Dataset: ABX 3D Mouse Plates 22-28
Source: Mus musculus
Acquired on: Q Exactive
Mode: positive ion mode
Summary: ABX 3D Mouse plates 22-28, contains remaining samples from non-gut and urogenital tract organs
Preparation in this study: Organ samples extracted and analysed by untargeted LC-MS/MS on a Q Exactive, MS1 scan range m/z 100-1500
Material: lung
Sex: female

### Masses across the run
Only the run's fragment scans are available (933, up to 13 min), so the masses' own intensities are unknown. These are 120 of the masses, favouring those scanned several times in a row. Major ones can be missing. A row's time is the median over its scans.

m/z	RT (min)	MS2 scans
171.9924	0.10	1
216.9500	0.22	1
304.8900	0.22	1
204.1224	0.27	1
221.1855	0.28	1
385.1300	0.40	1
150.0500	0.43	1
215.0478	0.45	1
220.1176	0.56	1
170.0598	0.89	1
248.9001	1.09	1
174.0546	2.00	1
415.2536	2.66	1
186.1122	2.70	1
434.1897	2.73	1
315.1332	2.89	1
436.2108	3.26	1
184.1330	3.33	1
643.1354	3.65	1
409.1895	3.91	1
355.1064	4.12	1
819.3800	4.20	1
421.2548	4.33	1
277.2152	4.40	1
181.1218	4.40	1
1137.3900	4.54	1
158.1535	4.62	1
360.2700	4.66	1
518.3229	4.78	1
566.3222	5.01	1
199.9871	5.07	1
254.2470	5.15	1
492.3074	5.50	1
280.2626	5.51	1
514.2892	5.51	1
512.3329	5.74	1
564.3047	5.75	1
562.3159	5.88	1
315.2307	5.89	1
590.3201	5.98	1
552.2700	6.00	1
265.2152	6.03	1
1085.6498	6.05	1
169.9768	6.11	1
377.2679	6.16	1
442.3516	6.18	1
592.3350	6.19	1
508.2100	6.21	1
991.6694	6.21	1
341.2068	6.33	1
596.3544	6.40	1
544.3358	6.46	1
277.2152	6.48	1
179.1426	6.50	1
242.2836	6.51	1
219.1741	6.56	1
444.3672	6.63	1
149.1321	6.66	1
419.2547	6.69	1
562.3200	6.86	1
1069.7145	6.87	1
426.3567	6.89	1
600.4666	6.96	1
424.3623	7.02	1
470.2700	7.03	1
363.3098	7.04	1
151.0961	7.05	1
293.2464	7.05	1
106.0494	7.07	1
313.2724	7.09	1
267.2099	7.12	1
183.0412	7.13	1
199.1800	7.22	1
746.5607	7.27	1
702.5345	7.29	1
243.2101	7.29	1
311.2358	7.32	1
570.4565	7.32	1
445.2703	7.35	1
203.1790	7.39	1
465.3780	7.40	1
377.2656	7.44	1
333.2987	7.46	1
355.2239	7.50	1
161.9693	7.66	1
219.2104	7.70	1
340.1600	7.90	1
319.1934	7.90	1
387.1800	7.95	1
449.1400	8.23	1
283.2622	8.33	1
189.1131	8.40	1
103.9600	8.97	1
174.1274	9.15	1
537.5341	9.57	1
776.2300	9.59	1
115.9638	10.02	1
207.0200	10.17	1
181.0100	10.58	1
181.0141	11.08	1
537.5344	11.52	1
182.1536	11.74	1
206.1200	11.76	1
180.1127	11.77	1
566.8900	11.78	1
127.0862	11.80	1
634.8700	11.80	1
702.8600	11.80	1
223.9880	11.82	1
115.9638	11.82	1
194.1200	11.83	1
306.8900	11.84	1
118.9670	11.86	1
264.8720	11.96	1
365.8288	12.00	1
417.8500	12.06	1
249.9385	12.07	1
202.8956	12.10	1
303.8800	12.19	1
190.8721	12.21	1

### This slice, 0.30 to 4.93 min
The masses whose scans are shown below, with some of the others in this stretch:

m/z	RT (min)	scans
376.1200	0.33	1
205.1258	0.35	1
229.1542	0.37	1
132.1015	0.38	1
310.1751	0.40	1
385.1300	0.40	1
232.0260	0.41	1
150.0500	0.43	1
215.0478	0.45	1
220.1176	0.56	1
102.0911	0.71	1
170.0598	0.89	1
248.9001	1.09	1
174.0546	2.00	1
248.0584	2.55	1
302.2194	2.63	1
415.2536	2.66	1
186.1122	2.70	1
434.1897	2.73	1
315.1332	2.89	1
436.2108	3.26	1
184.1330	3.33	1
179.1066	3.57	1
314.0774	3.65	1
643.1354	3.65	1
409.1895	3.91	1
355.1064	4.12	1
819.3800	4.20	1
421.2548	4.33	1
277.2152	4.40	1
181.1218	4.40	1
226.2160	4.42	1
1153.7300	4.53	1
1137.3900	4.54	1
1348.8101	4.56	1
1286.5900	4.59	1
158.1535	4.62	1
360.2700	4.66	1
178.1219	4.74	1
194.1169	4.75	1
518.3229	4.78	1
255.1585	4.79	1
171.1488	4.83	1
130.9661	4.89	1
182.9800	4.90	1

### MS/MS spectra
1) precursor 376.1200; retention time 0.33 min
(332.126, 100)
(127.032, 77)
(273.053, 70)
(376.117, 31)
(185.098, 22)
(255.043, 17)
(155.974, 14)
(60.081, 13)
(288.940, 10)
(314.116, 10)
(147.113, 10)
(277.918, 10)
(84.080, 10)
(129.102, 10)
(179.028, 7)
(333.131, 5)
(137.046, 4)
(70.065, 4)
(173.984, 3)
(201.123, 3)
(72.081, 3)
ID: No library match. Formula: undetermined. Low-mass fragments fit 147.113 C6H15N2O2+, 129.102 C6H13N2O+, 84.080 C5H10N+, 60.081 C3H10N+.

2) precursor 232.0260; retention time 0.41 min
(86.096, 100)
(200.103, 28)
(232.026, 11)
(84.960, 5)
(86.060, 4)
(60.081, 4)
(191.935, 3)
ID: Likely inorganic or metal-containing ion. This scan alone may not settle the call. Confidence 0.78.

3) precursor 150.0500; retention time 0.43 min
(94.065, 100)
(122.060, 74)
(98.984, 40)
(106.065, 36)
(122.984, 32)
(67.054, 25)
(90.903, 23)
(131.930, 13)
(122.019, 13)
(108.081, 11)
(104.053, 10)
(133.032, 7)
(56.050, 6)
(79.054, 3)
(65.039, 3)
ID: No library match. Formula: undetermined. Precursor loses C2H4 to 122.019.

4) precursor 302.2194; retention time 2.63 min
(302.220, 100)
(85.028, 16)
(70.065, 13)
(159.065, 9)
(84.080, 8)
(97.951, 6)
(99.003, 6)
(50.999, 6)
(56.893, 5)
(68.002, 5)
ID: Best ion formula, uncertain: C16H29N3NaO+. Another ion of the same compound would help confirm this.

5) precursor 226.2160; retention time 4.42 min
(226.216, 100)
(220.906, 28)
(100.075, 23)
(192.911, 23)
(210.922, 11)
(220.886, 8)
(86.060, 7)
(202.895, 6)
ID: Composition C14H28NO+; not identified further. This scan alone may not settle the call.

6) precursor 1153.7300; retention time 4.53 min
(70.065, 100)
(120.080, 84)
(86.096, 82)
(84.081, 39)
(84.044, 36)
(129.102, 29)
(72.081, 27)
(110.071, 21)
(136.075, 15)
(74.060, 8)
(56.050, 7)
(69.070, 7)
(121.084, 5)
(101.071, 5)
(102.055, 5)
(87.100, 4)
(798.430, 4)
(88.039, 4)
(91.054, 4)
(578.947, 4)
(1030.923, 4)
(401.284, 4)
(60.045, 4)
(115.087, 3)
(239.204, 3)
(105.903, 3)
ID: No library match. Formula: undetermined. Low-mass fragments fit 136.075 C8H10NO+, 129.102 C6H13N2O+, 120.080 C8H10N+, 110.071 C5H8N3+, 86.096 C5H12N+, 84.081 C5H10N+, 84.044 C4H6NO+, 74.060 C3H8NO+, 72.081 C4H10N+, 70.065 C4H8N+, 69.070 C5H9+, 56.050 C3H6N+. Often a marker: 136.075 (tyrosine immonium), 120.080 (phenylalanine immonium), 110.071 (histidine immonium); isomers are possible.

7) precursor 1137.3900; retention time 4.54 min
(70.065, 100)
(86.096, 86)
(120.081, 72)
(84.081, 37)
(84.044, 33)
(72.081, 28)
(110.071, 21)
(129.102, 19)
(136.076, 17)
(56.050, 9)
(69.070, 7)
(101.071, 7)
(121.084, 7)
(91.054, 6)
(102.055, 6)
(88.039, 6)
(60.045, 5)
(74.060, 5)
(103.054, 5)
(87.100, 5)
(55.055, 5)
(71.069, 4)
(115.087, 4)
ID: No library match. Formula: undetermined. Low-mass fragments fit 136.076 C8H10NO+, 129.102 C6H13N2O+, 120.081 C8H10N+, 110.071 C5H8N3+, 103.054 C8H7+, 102.055 C4H8NO2+, 101.071 C4H9N2O+, 91.054 C7H7+, 88.039 C3H6NO2+, 86.096 C5H12N+, 84.081 C5H10N+, 84.044 C4H6NO+, 74.060 C3H8NO+, 72.081 C4H10N+, 70.065 C4H8N+, 69.070 C5H9+, 60.045 C2H6NO+, 56.050 C3H6N+. Often a marker: 136.076 (tyrosine immonium), 120.081 (phenylalanine immonium), 110.071 (histidine immonium); isomers are possible.

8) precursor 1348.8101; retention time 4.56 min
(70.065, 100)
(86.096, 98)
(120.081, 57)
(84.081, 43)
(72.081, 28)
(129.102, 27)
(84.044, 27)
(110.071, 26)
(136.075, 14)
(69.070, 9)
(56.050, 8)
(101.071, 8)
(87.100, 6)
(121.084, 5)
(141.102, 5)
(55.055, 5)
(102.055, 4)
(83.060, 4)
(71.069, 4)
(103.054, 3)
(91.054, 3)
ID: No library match. Formula: undetermined. Low-mass fragments fit 136.075 C8H10NO+, 129.102 C6H13N2O+, 120.081 C8H10N+, 110.071 C5H8N3+, 101.071 C4H9N2O+, 86.096 C5H12N+, 84.081 C5H10N+, 84.044 C4H6NO+, 72.081 C4H10N+, 70.065 C4H8N+, 69.070 C5H9+, 56.050 C3H6N+. Often a marker: 120.081 (phenylalanine immonium), 110.071 (histidine immonium), 86.096 (leucine or isoleucine immonium); isomers are possible.

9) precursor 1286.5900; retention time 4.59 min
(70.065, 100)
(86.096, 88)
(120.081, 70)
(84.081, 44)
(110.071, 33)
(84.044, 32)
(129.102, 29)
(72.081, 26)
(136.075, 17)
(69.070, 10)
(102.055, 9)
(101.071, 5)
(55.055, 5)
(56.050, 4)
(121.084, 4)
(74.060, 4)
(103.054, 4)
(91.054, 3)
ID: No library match. Formula: undetermined. Low-mass fragments fit 136.075 C8H10NO+, 129.102 C6H13N2O+, 120.081 C8H10N+, 110.071 C5H8N3+, 102.055 C4H8NO2+, 101.071 C4H9N2O+, 86.096 C5H12N+, 84.081 C5H10N+, 84.044 C4H6NO+, 72.081 C4H10N+, 70.065 C4H8N+, 69.070 C5H9+. Often a marker: 136.075 (tyrosine immonium), 120.081 (phenylalanine immonium), 110.071 (histidine immonium); isomers are possible.

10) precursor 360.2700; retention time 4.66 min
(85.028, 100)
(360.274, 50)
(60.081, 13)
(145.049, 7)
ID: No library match. Formula: undetermined. Low-mass fragments fit 145.049 C6H9O4+, 85.028 C4H5O2+, 60.081 C3H10N+. Often a marker: 85.028 (the acylcarnitine marker); isomers are possible.

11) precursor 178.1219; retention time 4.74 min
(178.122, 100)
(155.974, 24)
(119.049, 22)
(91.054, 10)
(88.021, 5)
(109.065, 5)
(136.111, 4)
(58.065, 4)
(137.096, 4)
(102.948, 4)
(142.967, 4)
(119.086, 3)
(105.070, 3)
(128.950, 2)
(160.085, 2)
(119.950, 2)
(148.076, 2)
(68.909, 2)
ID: Composition C11H16NO+; not identified further. Confidence 1.00.
Candidates for C11H16NO [M]+, with the chance of each: 23% trimethyl(phenacyl)azanium, C[N+](C)(C)CC(=O)c1ccccc1 | 18% (3-formylphenyl)methyl-trimethylazanium, C[N+](C)(C)Cc1cccc(C=O)c1 | 17% (2-formylphenyl)methyl-trimethylazanium, C[N+](C)(C)Cc1ccccc1C=O | 4% (4-formylphenyl)methyl-trimethylazanium, C[N+](C)(C)Cc1ccc(C=O)cc1 | 38% something else
Fragment ions: 58.065: C3H8N+ | 91.054: C7H7+ | 105.070: C8H9+ | 109.065: C7H9O+ | 119.049: C8H7O+ | 119.086: C9H11+ | 136.111: C9H14N+ | 137.096: C9H13O+ | 178.122: C11H16NO+ (precursor)

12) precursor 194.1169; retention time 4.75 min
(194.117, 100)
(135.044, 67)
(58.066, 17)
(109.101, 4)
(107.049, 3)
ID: [M]+ of C11H16NO2; best candidate, uncertain: (4-carboxyphenyl)methyl-trimethylazanium, C[N+](C)(C)Cc1ccc(C(=O)O)cc1. Confidence 0.57.
Candidates for C11H16NO2 [M]+, with the chance of each: 57% (4-carboxyphenyl)methyl-trimethylazanium, C[N+](C)(C)Cc1ccc(C(=O)O)cc1 | 6% (3-carboxyphenyl)methyl-trimethylazanium, C[N+](C)(C)Cc1cccc(C(=O)O)c1 | 37% something else
Fragment ions: 58.066: C3H8N+ | 107.049: C7H7O+ | 109.101: C8H13+ | 135.044: C8H7O2+ | 194.117: C11H16NO2+ (precursor)

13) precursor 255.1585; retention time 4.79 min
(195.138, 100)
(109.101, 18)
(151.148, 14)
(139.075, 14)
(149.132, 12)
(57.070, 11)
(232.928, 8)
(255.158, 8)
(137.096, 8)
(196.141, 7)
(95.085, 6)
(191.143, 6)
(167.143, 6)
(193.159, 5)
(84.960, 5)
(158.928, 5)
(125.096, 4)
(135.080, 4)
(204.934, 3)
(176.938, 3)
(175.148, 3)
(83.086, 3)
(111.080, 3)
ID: C14H23O4+; most likely C14H22O4 as [M+H]+. No structure assigned. Confidence 0.90.
Fragment ions: 57.070: C4H9+ | 95.085: C7H11+ | 109.101: C8H13+ | 125.096: C8H13O+ | 135.080: C9H11O+ | 137.096: C9H13O+ | 139.075: C8H11O2+ | 149.132: C11H17+ | 151.148: C11H19+ | 167.143: C11H19O+ | 191.143: C13H19O+ | 193.159: C13H21O+ | 195.138: C12H19O2+ | 255.158: C14H23O4+ (precursor)

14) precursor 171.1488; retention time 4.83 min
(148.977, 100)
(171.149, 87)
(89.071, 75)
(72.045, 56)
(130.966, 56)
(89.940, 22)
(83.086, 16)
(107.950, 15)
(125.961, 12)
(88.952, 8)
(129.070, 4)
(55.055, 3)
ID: Best ion formula, uncertain: C9H19N2O+.

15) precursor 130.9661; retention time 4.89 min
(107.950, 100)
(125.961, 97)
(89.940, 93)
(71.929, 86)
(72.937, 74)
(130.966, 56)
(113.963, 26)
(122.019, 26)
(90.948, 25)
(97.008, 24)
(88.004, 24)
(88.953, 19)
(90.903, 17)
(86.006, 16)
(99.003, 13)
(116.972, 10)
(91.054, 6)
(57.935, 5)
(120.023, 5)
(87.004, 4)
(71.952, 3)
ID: Probably not a sample metabolite as such: iron adduct ion, FeC2H5NO2+. Confidence 0.97.

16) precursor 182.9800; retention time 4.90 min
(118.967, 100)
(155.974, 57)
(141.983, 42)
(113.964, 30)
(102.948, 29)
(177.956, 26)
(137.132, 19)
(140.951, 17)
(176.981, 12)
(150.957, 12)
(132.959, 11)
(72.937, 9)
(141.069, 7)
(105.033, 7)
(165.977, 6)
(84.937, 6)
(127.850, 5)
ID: Likely inorganic or metal-containing ion. Confidence 0.80.

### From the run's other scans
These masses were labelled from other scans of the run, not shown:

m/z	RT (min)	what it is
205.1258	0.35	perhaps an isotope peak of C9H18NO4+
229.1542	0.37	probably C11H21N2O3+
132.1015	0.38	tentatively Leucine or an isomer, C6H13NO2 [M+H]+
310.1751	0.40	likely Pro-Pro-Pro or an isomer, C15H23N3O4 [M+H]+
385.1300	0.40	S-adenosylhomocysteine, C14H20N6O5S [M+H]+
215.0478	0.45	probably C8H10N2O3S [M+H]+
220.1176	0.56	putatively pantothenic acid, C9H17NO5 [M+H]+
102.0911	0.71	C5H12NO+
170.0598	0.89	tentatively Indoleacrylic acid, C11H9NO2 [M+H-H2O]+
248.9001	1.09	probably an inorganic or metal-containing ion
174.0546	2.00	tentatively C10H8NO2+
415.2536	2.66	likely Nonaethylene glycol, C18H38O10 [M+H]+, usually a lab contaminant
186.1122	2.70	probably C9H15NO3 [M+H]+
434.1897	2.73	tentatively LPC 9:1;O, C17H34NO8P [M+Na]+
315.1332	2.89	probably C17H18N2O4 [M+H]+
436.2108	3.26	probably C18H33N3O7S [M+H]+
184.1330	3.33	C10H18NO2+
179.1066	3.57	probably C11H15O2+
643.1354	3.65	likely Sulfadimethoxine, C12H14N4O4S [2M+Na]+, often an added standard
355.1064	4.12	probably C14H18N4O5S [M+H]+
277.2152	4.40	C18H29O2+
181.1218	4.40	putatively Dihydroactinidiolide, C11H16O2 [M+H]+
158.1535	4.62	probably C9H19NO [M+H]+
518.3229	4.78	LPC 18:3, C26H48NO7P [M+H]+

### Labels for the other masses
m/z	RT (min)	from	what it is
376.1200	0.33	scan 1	unknown
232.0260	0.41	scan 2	probably an inorganic or metal-containing ion
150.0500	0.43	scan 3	unknown
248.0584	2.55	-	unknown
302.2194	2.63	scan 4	tentatively C16H29N3NaO+
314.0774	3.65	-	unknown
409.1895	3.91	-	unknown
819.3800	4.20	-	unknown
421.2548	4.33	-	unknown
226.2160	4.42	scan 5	probably C14H28NO+
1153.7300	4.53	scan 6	unknown
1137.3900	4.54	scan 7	unknown
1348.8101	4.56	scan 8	unknown
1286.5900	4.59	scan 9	unknown
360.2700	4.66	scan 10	unknown
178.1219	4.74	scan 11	C11H16NO+
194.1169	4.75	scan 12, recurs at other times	tentatively (4-carboxyphenyl)methyl-trimethylazanium, C11H16NO2 [M]+, usually a lab contaminant (perhaps background, or a peak's tail)
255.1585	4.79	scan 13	probably C14H22O4 [M+H]+
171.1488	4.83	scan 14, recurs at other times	tentatively C9H19N2O+ (perhaps background, or a peak's tail)
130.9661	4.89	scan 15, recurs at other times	probably an iron adduct ion (perhaps background, or a peak's tail)
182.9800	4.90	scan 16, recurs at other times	probably an inorganic or metal-containing ion (perhaps background, or a peak's tail)